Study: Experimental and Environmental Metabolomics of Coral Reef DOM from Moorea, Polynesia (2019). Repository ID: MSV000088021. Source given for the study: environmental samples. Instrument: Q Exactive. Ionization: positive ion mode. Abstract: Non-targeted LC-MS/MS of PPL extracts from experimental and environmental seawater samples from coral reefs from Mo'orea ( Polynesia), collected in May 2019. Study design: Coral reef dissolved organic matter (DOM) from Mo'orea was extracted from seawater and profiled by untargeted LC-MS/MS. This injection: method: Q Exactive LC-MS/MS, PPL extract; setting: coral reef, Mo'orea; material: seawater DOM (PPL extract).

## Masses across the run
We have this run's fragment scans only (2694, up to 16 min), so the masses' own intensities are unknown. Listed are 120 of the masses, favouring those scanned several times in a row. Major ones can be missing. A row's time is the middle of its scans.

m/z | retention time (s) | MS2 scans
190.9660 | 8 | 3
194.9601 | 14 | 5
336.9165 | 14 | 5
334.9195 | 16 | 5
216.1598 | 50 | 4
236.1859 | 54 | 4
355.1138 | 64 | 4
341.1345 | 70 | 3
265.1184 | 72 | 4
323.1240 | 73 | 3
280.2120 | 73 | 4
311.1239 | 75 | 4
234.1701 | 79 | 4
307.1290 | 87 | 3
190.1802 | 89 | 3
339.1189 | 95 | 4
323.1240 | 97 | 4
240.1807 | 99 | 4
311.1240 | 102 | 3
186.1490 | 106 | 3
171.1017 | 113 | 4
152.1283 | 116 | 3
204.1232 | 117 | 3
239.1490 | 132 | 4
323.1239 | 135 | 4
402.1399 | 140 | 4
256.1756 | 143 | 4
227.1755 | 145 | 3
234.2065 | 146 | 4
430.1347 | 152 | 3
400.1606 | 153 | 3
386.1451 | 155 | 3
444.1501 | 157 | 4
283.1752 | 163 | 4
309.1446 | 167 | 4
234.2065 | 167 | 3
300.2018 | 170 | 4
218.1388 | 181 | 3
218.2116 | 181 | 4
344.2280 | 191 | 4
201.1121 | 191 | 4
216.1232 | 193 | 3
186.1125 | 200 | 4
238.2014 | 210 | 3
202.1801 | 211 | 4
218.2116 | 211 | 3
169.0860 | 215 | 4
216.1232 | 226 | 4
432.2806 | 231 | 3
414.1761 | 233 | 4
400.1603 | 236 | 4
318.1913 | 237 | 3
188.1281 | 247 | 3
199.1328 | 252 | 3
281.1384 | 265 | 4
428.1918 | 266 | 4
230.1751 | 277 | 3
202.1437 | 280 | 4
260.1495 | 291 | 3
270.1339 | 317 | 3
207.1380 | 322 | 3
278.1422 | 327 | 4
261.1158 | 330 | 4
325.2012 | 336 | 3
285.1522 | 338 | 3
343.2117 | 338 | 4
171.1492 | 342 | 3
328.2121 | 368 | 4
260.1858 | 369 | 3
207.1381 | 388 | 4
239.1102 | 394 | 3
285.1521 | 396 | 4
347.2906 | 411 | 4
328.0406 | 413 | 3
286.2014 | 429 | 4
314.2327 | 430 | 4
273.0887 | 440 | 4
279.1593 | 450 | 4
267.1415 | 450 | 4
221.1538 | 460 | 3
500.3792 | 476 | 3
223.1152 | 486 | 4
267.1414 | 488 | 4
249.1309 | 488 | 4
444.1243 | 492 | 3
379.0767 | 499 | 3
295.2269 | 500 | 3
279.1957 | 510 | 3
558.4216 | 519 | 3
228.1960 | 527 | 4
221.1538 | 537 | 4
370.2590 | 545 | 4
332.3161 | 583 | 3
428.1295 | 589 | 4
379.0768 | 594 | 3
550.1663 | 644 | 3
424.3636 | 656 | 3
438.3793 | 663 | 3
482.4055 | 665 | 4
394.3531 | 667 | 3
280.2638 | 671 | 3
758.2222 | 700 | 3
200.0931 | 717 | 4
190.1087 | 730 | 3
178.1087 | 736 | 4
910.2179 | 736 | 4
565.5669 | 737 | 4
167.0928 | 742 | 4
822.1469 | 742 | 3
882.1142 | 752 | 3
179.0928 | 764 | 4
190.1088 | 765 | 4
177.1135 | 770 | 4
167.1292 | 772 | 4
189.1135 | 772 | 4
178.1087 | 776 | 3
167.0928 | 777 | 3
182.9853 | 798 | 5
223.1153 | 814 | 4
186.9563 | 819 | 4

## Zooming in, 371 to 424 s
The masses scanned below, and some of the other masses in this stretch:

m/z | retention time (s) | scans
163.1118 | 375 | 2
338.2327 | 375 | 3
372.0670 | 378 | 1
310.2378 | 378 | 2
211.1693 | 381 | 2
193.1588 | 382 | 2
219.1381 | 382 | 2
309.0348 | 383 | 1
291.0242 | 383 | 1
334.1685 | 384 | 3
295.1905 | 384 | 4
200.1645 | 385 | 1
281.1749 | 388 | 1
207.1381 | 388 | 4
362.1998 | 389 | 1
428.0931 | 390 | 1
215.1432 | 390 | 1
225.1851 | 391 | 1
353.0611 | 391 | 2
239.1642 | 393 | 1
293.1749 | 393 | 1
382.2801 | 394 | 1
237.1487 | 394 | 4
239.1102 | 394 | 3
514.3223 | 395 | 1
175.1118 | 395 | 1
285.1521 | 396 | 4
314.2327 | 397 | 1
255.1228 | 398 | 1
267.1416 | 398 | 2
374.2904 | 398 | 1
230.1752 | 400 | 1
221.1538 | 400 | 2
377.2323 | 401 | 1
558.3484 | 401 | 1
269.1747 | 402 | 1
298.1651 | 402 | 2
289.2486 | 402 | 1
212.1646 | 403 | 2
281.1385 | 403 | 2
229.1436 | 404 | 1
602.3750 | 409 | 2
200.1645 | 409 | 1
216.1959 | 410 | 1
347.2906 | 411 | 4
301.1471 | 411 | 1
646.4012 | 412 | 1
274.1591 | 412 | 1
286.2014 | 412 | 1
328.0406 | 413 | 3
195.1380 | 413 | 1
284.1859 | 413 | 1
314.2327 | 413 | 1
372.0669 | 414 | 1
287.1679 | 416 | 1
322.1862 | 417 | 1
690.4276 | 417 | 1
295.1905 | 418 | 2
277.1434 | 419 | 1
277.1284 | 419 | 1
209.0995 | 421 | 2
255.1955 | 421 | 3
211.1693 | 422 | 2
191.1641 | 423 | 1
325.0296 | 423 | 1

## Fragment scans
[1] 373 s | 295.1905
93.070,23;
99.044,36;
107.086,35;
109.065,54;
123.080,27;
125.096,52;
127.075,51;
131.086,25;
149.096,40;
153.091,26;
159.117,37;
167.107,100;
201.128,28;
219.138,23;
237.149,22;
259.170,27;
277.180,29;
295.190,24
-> Ion C17H27O4+, likely [M+H]+ of C17H26O4; structure open. (p = 0.84).
Peak assignments: 295.190 C17H27O4+ precursor | 277.180 C17H25O3+ (H2O lost) | 259.170 C17H23O2+ (2 H2O lost) | 237.149 C14H21O3+ (C3H6O lost) | 219.138 C14H19O2+ (C3H8O2 lost) | 201.128 C14H17O+ | 167.107 C10H15O2+ (C7H12O2 lost) | 159.117 C12H15+ (C5H12O4 lost) | 153.091 C9H13O2+ (C8H14O2 lost) | 149.096 C10H13O+ (C7H14O3 lost) | 131.086 C10H11+ (C7H16O4 lost) | 127.075 C7H11O2+ (C10H16O2 lost) | 125.096 C8H13O+ (C9H14O3 lost) | 109.065 C7H9O+ (C10H18O3 lost) | 107.086 C8H11+ (C9H16O4 lost) | 99.044 C5H7O2+ (C12H20O2 lost) | 93.070 C7H9+

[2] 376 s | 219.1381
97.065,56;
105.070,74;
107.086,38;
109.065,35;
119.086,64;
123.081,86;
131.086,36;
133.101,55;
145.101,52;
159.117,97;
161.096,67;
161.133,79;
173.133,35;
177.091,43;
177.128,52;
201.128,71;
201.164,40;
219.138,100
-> Composition C14H19O2+; not identified further. (p = 1.00).
Peak assignments: 219.138 C14H19O2+ precursor | 201.128 C14H17O+ (H2O lost) | 177.128 C12H17O+ (C2H2O lost) | 177.091 C11H13O2+ (C3H6 lost) | 173.133 C13H17+ (CH2O2 lost) | 161.133 C12H17+ (C2H2O2 lost) | 161.096 C11H13O+ (C3H6O lost) | 159.117 C12H15+ (C2H4O2 lost) | 145.101 C11H13+ (C3H6O2 lost) | 131.086 C10H11+ (C4H8O2 lost) | 119.086 C9H11+ (C5H8O2 lost) | 109.065 C7H9O+ (C7H10O lost) | 107.086 C8H11+ (C6H8O2 lost) | 105.070 C8H9+ (C6H10O2 lost) | 97.065 C6H9O+ (C8H10O lost)

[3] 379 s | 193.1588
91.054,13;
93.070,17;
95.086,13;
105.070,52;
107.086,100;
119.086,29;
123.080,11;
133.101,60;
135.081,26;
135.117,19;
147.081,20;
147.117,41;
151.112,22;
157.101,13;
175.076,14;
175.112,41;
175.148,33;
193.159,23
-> Composition C13H21O+; not identified further. (p = 1.00).
Peak assignments: 193.159 C13H21O+ precursor | 175.148 C13H19+ (H2O lost) | 151.112 C10H15O+ (C3H6 lost) | 147.117 C11H15+ (C2H6O lost) | 135.117 C10H15+ (C3H6O lost) | 135.081 C9H11O+ (C4H10 lost) | 119.086 C9H11+ (C4H10O lost) | 107.086 C8H11+ (C5H10O lost) | 105.070 C8H9+ (C5H12O lost) | 95.086 C7H11+ (C6H10O lost) | 93.070 C7H9+ (C6H12O lost) | 91.054 C7H7+ (C6H14O lost)

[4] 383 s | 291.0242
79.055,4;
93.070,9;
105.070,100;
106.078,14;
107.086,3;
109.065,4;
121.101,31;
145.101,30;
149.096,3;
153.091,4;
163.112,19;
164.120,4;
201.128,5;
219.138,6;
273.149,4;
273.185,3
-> No annotation.

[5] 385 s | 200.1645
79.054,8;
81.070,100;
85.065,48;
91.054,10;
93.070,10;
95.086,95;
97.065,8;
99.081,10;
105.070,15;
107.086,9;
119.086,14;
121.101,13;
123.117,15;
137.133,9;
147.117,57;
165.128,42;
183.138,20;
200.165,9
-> Composition C11H22NO2+; not identified further. (p = 0.96).
Peak assignments: 200.165 C11H22NO2+ precursor | 183.138 C11H19O2+ (NH3 lost) | 165.128 C11H17O+ (H2O + NH3 lost) | 147.117 C11H15+ (2 H2O + NH3 lost) | 137.133 C10H17+ (CH5NO2 lost) | 123.117 C9H15+ (C2H7NO2 lost) | 119.086 C9H11+ | 107.086 C8H11+ | 105.070 C8H9+ | 99.081 C6H11O+ (C5H11NO lost) | 97.065 C6H9O+ (C5H13NO lost) | 95.086 C7H11+ (C4H11NO2 lost) | 93.070 C7H9+ | 91.054 C7H7+ | 85.065 C5H9O+ (C6H13NO lost) | 81.070 C6H9+ (C5H13NO2 lost) | 79.054 C6H7+

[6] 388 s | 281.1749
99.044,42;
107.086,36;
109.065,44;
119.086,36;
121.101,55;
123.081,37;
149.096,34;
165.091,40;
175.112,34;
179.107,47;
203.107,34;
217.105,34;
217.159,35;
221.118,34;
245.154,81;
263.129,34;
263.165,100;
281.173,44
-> Composition C16H25O4+; not identified further. (p = 0.99).
Peak assignments: 281.173 C16H25O4+ precursor | 263.165 C16H23O3+ (H2O lost) | 245.154 C16H21O2+ (2 H2O lost) | 221.118 C13H17O3+ (C3H8O lost) | 217.159 C15H21O+ (CH2O2 + H2O lost) | 203.107 C13H15O2+ | 179.107 C11H15O2+ (C5H10O2 lost) | 175.112 C12H15O+ (C4H10O3 lost) | 165.091 C10H13O2+ (C6H12O2 lost) | 149.096 C10H13O+ (C6H12O3 lost) | 119.086 C9H11+ (C7H14O4 lost) | 109.065 C7H9O+ (C9H16O3 lost) | 107.086 C8H11+ (C8H14O4 lost) | 99.044 C5H7O2+ (C11H18O2 lost)

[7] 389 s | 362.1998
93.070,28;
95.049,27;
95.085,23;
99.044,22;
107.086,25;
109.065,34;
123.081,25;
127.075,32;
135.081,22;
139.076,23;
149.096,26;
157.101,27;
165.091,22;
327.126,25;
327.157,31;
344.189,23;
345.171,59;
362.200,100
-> Neutral losses: H2O to 344.189. Low-mass fragments fit 157.101 C12H13+, 149.096 C10H13O+, 139.076 C8H11O2+, 135.081 C9H11O+, 127.075 C7H11O2+, 109.065 C7H9O+, 107.086 C8H11+, 99.044 C5H7O2+, 95.085 C7H11+, 95.049 C6H7O+, 93.070 C7H9+.

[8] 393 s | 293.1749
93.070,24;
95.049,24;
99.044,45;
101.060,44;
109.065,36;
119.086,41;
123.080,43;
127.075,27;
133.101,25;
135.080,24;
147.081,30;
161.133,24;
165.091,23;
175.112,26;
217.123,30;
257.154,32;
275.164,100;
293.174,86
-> Composition C17H25O4+; not identified further. (p = 1.00).
Peak assignments: 293.174 C17H25O4+ precursor | 275.164 C17H23O3+ (H2O lost) | 257.154 C17H21O2+ (2 H2O lost) | 217.123 C14H17O2+ (C3H8O2 lost) | 175.112 C12H15O+ (C5H10O3 lost) | 165.091 C10H13O2+ (C7H12O2 lost) | 161.133 C12H17+ (C5H8O4 lost) | 147.081 C10H11O+ (C7H14O3 lost) | 135.080 C9H11O+ (C8H14O3 lost) | 127.075 C7H11O2+ (C10H14O2 lost) | 119.086 C9H11+ (C8H14O4 lost) | 109.065 C7H9O+ (C10H16O3 lost) | 101.060 C5H9O2+ (C12H16O2 lost) | 99.044 C5H7O2+ (C12H18O2 lost) | 95.049 C6H7O+ (C11H18O3 lost) | 93.070 C7H9+

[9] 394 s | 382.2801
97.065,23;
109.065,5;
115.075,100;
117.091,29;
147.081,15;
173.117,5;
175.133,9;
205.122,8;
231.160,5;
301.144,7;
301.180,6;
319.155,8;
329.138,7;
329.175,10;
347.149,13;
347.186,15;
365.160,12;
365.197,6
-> Ion C18H40NO7+, likely [M+NH4]+ of C18H36O7; structure open. (p = 0.94).
Peak assignments: 205.122 C13H17O2+ | 175.133 C9H19O3+ | 173.117 C9H17O3+ | 147.081 C10H11O+ | 117.091 C6H13O2+ | 115.075 C6H11O2+ | 109.065 C7H9O+ | 97.065 C6H9O+

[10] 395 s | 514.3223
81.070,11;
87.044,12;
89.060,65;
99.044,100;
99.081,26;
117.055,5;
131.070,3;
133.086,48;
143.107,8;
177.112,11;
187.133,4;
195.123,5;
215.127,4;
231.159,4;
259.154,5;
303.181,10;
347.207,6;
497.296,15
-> Ion C23H48NO11+, likely [M+NH4]+ of C23H44O11; structure open. (p = 0.96).
Peak assignments: 497.296 C23H45O11+ (NH3 lost) | 259.154 C13H23O5+ | 195.123 C8H19O5+ | 177.112 C8H17O4+ | 143.107 C8H15O2+ | 117.055 C5H9O3+ | 99.081 C6H11O+ | 99.044 C5H7O2+ | 89.060 C4H9O2+ | 87.044 C4H7O2+ | 81.070 C6H9+

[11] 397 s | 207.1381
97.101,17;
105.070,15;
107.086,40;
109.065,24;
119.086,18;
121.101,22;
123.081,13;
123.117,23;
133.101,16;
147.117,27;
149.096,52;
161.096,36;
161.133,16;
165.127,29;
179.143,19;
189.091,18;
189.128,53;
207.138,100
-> Composition C13H19O2+; not identified further. (p = 1.00).
Peak assignments: 207.138 C13H19O2+ precursor | 189.128 C13H17O+ (H2O lost) | 179.143 C12H19O+ (CO lost) | 165.127 C11H17O+ (C2H2O lost) | 161.133 C12H17+ (CH2O2 lost) | 161.096 C11H13O+ (C2H6O lost) | 149.096 C10H13O+ (C3H6O lost) | 147.117 C11H15+ (C2H4O2 lost) | 123.117 C9H15+ (C4H4O2 lost) | 119.086 C9H11+ (C4H8O2 lost) | 109.065 C7H9O+ (C6H10O lost) | 107.086 C8H11+ (C5H8O2 lost) | 105.070 C8H9+ (C5H10O2 lost) | 97.101 C7H13+ (C6H6O2 lost)

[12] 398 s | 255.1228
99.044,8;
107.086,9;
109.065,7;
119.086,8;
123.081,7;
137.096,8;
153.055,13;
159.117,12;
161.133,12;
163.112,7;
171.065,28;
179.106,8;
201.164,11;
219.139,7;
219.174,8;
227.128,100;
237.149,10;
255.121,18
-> Ion C13H19O5+, likely [M+H]+ of C13H18O5; structure open. (p = 0.70).
Peak assignments: 255.121 C13H19O5+ precursor | 227.128 C12H19O4+ (CO lost) | 179.106 C11H15O2+ (C2H4O3 lost) | 171.065 C8H11O4+ (C5H8O lost) | 163.112 C11H15O+ (C2H4O4 lost) | 159.117 C12H15+ (CH4O5 lost) | 153.055 C8H9O3+ (C5H10O2 lost) | 137.096 C9H13O+ (C4H6O4 lost) | 119.086 C9H11+ (C4H8O5 lost) | 109.065 C7H9O+ (C6H10O4 lost) | 107.086 C8H11+ (C5H8O5 lost) | 99.044 C5H7O2+ (C8H12O3 lost)

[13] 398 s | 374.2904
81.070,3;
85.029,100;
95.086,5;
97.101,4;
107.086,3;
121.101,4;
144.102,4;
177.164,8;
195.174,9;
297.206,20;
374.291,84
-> Level 3: CAR 13:0;O | C20H39NO5 | [M+H]+.
Peak assignments: 374.291 C20H40NO5+ precursor | 297.206 C17H29O4+ | 195.174 C13H23O+ (C7H17NO4 lost) | 177.164 C13H21+ | 97.101 C7H13+ | 95.086 C7H11+ | 85.029 C4H5O2+

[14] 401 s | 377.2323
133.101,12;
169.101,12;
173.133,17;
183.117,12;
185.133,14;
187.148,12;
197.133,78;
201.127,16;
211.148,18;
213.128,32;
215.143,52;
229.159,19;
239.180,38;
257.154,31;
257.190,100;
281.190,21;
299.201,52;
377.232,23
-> Composition C22H33O5+; not identified further. (p = 1.00).
Peak assignments: 377.232 C22H33O5+ precursor | 299.201 C20H27O2+ (C2H6O3 lost) | 281.190 C20H25O+ | 257.190 C18H25O+ (C4H8O4 lost) | 257.154 C17H21O2+ (C5H12O3 lost) | 239.180 C18H23+ (C4H10O5 lost) | 229.159 C16H21O+ (C6H12O4 lost) | 215.143 C15H19O+ (C7H14O4 lost) | 213.128 C15H17O+ (C7H16O4 lost) | 211.148 C16H19+ (C6H14O5 lost) | 201.127 C14H17O+ (C8H16O4 lost) | 197.133 C15H17+ (C7H16O5 lost) | 187.148 C14H19+ (C8H14O5 lost) | 185.133 C14H17+ (C8H16O5 lost) | 183.117 C14H15+ (C8H18O5 lost) | 173.133 C13H17+ | 169.101 C13H13+

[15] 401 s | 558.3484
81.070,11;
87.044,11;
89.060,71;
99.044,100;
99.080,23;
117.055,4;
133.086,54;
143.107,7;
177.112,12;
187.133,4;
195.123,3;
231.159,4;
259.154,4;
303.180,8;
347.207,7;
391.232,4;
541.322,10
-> Ion C25H52NO12+, likely [M+NH4]+ of C25H48O12; structure open. (p = 0.99).
Peak assignments: 541.322 C25H49O12+ (NH3 lost) | 303.180 C15H27O6+ | 187.133 C10H19O3+ | 177.112 C8H17O4+ | 143.107 C8H15O2+ | 99.080 C6H11O+ | 99.044 C5H7O2+ | 89.060 C4H9O2+ | 87.044 C4H7O2+ | 81.070 C6H9+

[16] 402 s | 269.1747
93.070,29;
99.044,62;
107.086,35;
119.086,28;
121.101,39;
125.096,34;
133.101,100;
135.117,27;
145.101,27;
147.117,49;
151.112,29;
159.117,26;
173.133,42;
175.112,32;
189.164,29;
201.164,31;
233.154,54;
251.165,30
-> Ion C15H25O4+, likely [M+H]+ of C15H24O4; structure open. (p = 0.91).
Peak assignments: 251.165 C15H23O3+ (H2O lost) | 233.154 C15H21O2+ (2 H2O lost) | 189.164 C14H21+ (CH4O4 lost) | 175.112 C12H15O+ | 173.133 C13H17+ | 159.117 C12H15+ | 151.112 C10H15O+ (C5H10O3 lost) | 147.117 C11H15+ (C4H10O4 lost) | 145.101 C11H13+ | 135.117 C10H15+ (C5H10O4 lost) | 125.096 C8H13O+ (C7H12O3 lost) | 119.086 C9H11+ (C6H14O4 lost) | 107.086 C8H11+ (C7H14O4 lost) | 99.044 C5H7O2+ (C10H18O2 lost) | 93.070 C7H9+ (C8H16O4 lost)

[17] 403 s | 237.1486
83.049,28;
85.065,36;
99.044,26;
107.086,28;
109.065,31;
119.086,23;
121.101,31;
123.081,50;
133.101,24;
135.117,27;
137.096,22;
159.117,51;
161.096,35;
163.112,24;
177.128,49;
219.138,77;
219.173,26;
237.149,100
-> Ion C14H21O3+, likely [M+H]+ of C14H20O3; structure open. (p = 0.87).
Peak assignments: 237.149 C14H21O3+ precursor | 219.138 C14H19O2+ (H2O lost) | 177.128 C12H17O+ (C2H4O2 lost) | 163.112 C11H15O+ (C3H6O2 lost) | 161.096 C11H13O+ (C3H8O2 lost) | 159.117 C12H15+ (C2H6O3 lost) | 137.096 C9H13O+ (C5H8O2 lost) | 135.117 C10H15+ (C4H6O3 lost) | 119.086 C9H11+ (C5H10O3 lost) | 109.065 C7H9O+ (C7H12O2 lost) | 107.086 C8H11+ (C6H10O3 lost) | 99.044 C5H7O2+ (C9H14O lost) | 85.065 C5H9O+ (C9H12O2 lost) | 83.049 C5H7O+ (C9H14O2 lost)

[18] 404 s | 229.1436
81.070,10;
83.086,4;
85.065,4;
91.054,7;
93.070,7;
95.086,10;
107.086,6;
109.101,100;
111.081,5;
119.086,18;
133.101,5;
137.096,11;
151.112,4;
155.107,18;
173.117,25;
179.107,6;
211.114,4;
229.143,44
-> Ion C12H21O4+, likely [M+H]+ of C12H20O4; structure open. (p = 0.90).
Peak assignments: 229.143 C12H21O4+ precursor | 179.107 C11H15O2+ | 173.117 C9H17O3+ (C3H4O lost) | 155.107 C9H15O2+ (C3H6O2 lost) | 151.112 C10H15O+ (C2H6O3 lost) | 137.096 C9H13O+ (C3H8O3 lost) | 119.086 C9H11+ | 111.081 C7H11O+ (C5H10O3 lost) | 109.101 C8H13+ (C4H8O4 lost) | 107.086 C8H11+ (C4H10O4 lost) | 95.086 C7H11+ (C5H10O4 lost) | 93.070 C7H9+ (C5H12O4 lost) | 91.054 C7H7+ | 85.065 C5H9O+ (C7H12O3 lost) | 83.086 C6H11+ (C6H10O4 lost) | 81.070 C6H9+ (C6H12O4 lost)

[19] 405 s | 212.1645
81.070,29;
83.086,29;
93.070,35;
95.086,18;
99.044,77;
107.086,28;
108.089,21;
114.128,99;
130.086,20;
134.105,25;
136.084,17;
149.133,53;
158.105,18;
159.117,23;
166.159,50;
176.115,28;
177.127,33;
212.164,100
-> Composition C12H22NO2+; not identified further. This scan alone may not settle the call. (p = 0.98).
Peak assignments: 212.164 C12H22NO2+ precursor | 177.127 C12H17O+ (H2O + NH3 lost) | 166.159 C11H20N+ (CH2O2 lost) | 159.117 C12H15+ (2 H2O + NH3 lost) | 149.133 C11H17+ (CH5NO2 lost) | 130.086 C6H12NO2+ (C6H10 lost) | 114.128 C7H16N+ (C5H6O2 lost) | 107.086 C8H11+ (C4H11NO2 lost) | 99.044 C5H7O2+ (C7H15N lost) | 95.086 C7H11+ (C5H11NO2 lost) | 93.070 C7H9+ (C5H13NO2 lost) | 83.086 C6H11+ (C6H11NO2 lost) | 81.070 C6H9+ (C6H13NO2 lost)

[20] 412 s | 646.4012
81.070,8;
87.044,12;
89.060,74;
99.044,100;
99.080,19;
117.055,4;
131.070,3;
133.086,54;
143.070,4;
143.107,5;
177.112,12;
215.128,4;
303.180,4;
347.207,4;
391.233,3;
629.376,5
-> Ion C29H60NO14+, likely [M+NH4]+ of C29H56O14; structure open. (p = 0.99). Class: Carboxylic acids and derivatives.
Structure candidates for C29H56O14 [M+NH4]+, most likely first: C#CCOCCOCCOCCOCCOCCOCCOCCOCCOCCOCCOCCOCCOCCO (21%) | none of these (79%)
Peak assignments: 629.376 C29H57O14+ (NH3 lost) | 347.207 C17H31O7+ | 177.112 C8H17O4+ | 143.107 C8H15O2+ | 117.055 C5H9O3+ | 99.080 C6H11O+ | 99.044 C5H7O2+ | 89.060 C4H9O2+ | 87.044 C4H7O2+ | 81.070 C6H9+

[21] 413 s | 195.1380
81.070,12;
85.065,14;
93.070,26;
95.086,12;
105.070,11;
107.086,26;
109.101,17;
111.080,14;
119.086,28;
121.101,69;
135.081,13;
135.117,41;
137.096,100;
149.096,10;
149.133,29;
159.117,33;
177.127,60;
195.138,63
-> Composition C12H19O2+; not identified further. (p = 1.00).
Peak assignments: 195.138 C12H19O2+ precursor | 177.127 C12H17O+ (H2O lost) | 159.117 C12H15+ (2 H2O lost) | 149.133 C11H17+ (CH2O2 lost) | 149.096 C10H13O+ (C2H6O lost) | 137.096 C9H13O+ (C3H6O lost) | 135.117 C10H15+ (C2H4O2 lost) | 135.081 C9H11O+ (C3H8O lost) | 119.086 C9H11+ (C3H8O2 lost) | 111.080 C7H11O+ (C5H8O lost) | 109.101 C8H13+ (C4H6O2 lost) | 107.086 C8H11+ (C4H8O2 lost) | 105.070 C8H9+ (C4H10O2 lost) | 95.086 C7H11+ (C5H8O2 lost) | 93.070 C7H9+ (C5H10O2 lost) | 85.065 C5H9O+ (C7H10O lost) | 81.070 C6H9+ (C6H10O2 lost)

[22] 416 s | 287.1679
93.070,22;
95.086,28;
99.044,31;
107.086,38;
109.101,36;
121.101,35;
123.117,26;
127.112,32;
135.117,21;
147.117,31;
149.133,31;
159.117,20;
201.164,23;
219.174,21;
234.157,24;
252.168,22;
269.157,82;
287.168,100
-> Ion C15H27O3S+, likely [M+H]+ of C15H26O3S; structure open. This scan alone may not settle the call. (p = 0.78).
Peak assignments: 287.168 C15H27O3S+ precursor | 269.157 C15H25O2S+ (H2O lost) | 219.174 C15H23O+ | 201.164 C15H21+ | 159.117 C12H15+ | 149.133 C11H17+ (C4H10O3S lost) | 147.117 C11H15+ | 135.117 C10H15+ (C5H12O3S lost) | 127.112 C8H15O+ (C7H12O2S lost) | 123.117 C9H15+ (C6H12O3S lost) | 109.101 C8H13+ (C7H14O3S lost) | 107.086 C8H11+ (C7H16O3S lost) | 99.044 C5H7O2+ (C10H20OS lost) | 95.086 C7H11+ (C8H16O3S lost) | 93.070 C7H9+ (C8H18O3S lost)

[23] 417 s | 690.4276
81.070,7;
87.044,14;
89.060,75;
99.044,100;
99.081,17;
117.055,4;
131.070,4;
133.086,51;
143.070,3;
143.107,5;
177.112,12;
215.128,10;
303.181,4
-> Ion C31H64NO15+, likely [M+NH4]+ of C31H60O15; structure open. (p = 0.99). Class: Organooxygen compounds.
Structure candidates for C31H60O15 [M+NH4]+, most likely first: C#CCOCCOCCOCCOCCOCCOCCOCCOCCOCCOCCOCCOCCOCCOCCO (19%) | C=CC(=O)OCCOCCOCCOCCOCCOCCOCCOCCOCCOCCOCCOCCOCCOCC (6%) | none of these (75%)
Peak assignments: 215.128 C11H19O4+ | 177.112 C8H17O4+ | 143.107 C8H15O2+ | 117.055 C5H9O3+ | 99.081 C6H11O+ | 99.044 C5H7O2+ | 89.060 C4H9O2+ | 87.044 C4H7O2+ | 81.070 C6H9+

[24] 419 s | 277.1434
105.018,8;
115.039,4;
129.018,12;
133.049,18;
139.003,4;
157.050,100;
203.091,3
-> Best ion formula, uncertain: C16H21O4+. (p = 0.85).
Peak assignments: 157.050 C7H9O4+ (C9H12 lost) | 133.049 C5H9O4+ (C11H12 lost) | 129.018 C5H5O4+ (C11H16 lost) | 105.018 C3H5O4+ (C13H16 lost)

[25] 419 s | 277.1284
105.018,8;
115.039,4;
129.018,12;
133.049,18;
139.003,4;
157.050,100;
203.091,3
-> Putatively Triethyl citrate (C12H20O7, [M+H]+): CCOC(=O)CC(O)(CC(=O)OCC)C(=O)OCC. Compound class: Organic acids and derivatives > Carboxylic acids and derivatives.
Peak assignments: 203.091 C9H15O5+ (C3H6O2 lost) | 157.050 C7H9O4+ (C5H12O3 lost) | 133.049 C5H9O4+ (C7H12O3 lost) | 129.018 C5H5O4+ (C7H16O3 lost) | 115.039 C5H7O3+ (C7H14O4 lost) | 105.018 C3H5O4+ (C9H16O3 lost)

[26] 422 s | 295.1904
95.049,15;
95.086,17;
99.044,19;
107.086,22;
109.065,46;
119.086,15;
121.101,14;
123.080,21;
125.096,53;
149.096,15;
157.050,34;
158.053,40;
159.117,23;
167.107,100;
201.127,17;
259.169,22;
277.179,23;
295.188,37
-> Ion C17H27O4+, likely [M+H]+ of C17H26O4; structure open. (p = 0.84).
Peak assignments: 295.188 C17H27O4+ precursor | 277.179 C17H25O3+ (H2O lost) | 259.169 C17H23O2+ (2 H2O lost) | 201.127 C14H17O+ | 167.107 C10H15O2+ (C7H12O2 lost) | 159.117 C12H15+ (C5H12O4 lost) | 157.050 C7H9O4+ (C10H18 lost) | 149.096 C10H13O+ (C7H14O3 lost) | 125.096 C8H13O+ (C9H14O3 lost) | 119.086 C9H11+ (C8H16O4 lost) | 109.065 C7H9O+ (C10H18O3 lost) | 107.086 C8H11+ (C9H16O4 lost) | 99.044 C5H7O2+ (C12H20O2 lost) | 95.086 C7H11+ | 95.049 C6H7O+

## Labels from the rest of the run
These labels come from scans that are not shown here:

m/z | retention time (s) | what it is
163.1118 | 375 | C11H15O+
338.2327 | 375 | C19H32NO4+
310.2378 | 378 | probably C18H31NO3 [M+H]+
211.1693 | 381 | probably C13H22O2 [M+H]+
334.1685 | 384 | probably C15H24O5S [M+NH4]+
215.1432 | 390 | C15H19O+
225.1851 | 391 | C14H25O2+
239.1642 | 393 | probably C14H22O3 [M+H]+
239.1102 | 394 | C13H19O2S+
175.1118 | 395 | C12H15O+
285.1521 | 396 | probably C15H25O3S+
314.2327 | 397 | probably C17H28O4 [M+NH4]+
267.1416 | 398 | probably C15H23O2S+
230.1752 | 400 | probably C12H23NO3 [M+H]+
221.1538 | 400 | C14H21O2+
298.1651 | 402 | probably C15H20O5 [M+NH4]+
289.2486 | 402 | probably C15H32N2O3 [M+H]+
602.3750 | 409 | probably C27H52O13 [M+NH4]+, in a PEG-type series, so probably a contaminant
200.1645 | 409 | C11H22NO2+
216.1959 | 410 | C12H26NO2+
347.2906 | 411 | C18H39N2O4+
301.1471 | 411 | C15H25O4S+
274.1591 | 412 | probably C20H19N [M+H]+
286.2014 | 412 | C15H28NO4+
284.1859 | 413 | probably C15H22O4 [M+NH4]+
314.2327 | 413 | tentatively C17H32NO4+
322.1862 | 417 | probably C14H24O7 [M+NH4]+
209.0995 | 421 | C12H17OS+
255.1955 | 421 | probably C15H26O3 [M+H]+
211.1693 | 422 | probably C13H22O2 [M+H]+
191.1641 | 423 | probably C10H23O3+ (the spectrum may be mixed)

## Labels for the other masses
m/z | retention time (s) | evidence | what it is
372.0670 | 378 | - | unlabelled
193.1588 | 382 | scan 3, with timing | probably [M+H-H2O]+ of the molecule that gives 211.1693 (C13H22O2)
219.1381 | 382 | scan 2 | C14H19O2+
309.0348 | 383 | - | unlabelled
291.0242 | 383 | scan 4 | unlabelled
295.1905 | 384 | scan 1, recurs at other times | probably C17H26O4 [M+H]+ (perhaps background, or a peak's tail)
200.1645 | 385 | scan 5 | C11H22NO2+
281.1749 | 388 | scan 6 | C16H25O4+
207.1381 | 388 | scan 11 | C13H19O2+
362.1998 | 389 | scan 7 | unlabelled
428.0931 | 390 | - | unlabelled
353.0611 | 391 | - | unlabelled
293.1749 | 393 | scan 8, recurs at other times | C17H25O4+ (perhaps background, or a peak's tail)
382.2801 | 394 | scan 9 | probably C18H36O7 [M+NH4]+
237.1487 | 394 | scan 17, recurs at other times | probably C14H20O3 [M+H]+ (perhaps background, or a peak's tail)
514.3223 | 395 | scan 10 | probably C23H44O11 [M+NH4]+, in a PEG-type series, so probably a contaminant
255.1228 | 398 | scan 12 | probably C13H18O5 [M+H]+
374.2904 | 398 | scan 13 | CAR 13:0;O, C20H39NO5 [M+H]+
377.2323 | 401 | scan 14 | C22H33O5+
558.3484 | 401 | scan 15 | probably C25H48O12 [M+NH4]+, in a PEG-type series, so probably a contaminant
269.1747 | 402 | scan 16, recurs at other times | probably C15H24O4 [M+H]+ (perhaps background, or a peak's tail)
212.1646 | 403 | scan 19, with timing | probably [M+H-H2O]+ of the molecule that gives 230.1752 (C12H23NO3)
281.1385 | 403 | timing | probably [M+H]+ of the molecule that gives 298.1651 (C15H20O5)
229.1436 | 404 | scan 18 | probably C12H20O4 [M+H]+
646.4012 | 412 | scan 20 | probably C29H56O14 [M+NH4]+, in a PEG-type series, so probably a contaminant
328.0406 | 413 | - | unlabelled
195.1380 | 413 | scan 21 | C12H19O2+
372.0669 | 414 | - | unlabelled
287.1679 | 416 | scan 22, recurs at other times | probably C15H26O3S [M+H]+ (perhaps background, or a peak's tail)
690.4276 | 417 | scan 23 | probably C31H60O15 [M+NH4]+, in a PEG-type series, so probably a contaminant
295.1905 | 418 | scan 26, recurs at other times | probably C17H26O4 [M+H]+ (perhaps background, or a peak's tail)
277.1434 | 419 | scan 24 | tentatively C16H21O4+
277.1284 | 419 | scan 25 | putatively Triethyl citrate, C12H20O7 [M+H]+, usually a lab contaminant
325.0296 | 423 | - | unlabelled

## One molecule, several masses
- At 381 s, 2 masses probably come from one molecule, C13H22O2: 211.1693 [M+H]+ and 193.1588 [M+H-H2O]+.
- At 400 s, 2 masses probably come from one molecule, C12H23NO3: 230.1752 [M+H]+ and 212.1646 [M+H-H2O]+.
- At 402 s, 2 masses probably come from one molecule, C15H20O5: 298.1651 [M+NH4]+ and 281.1385 [M+H]+.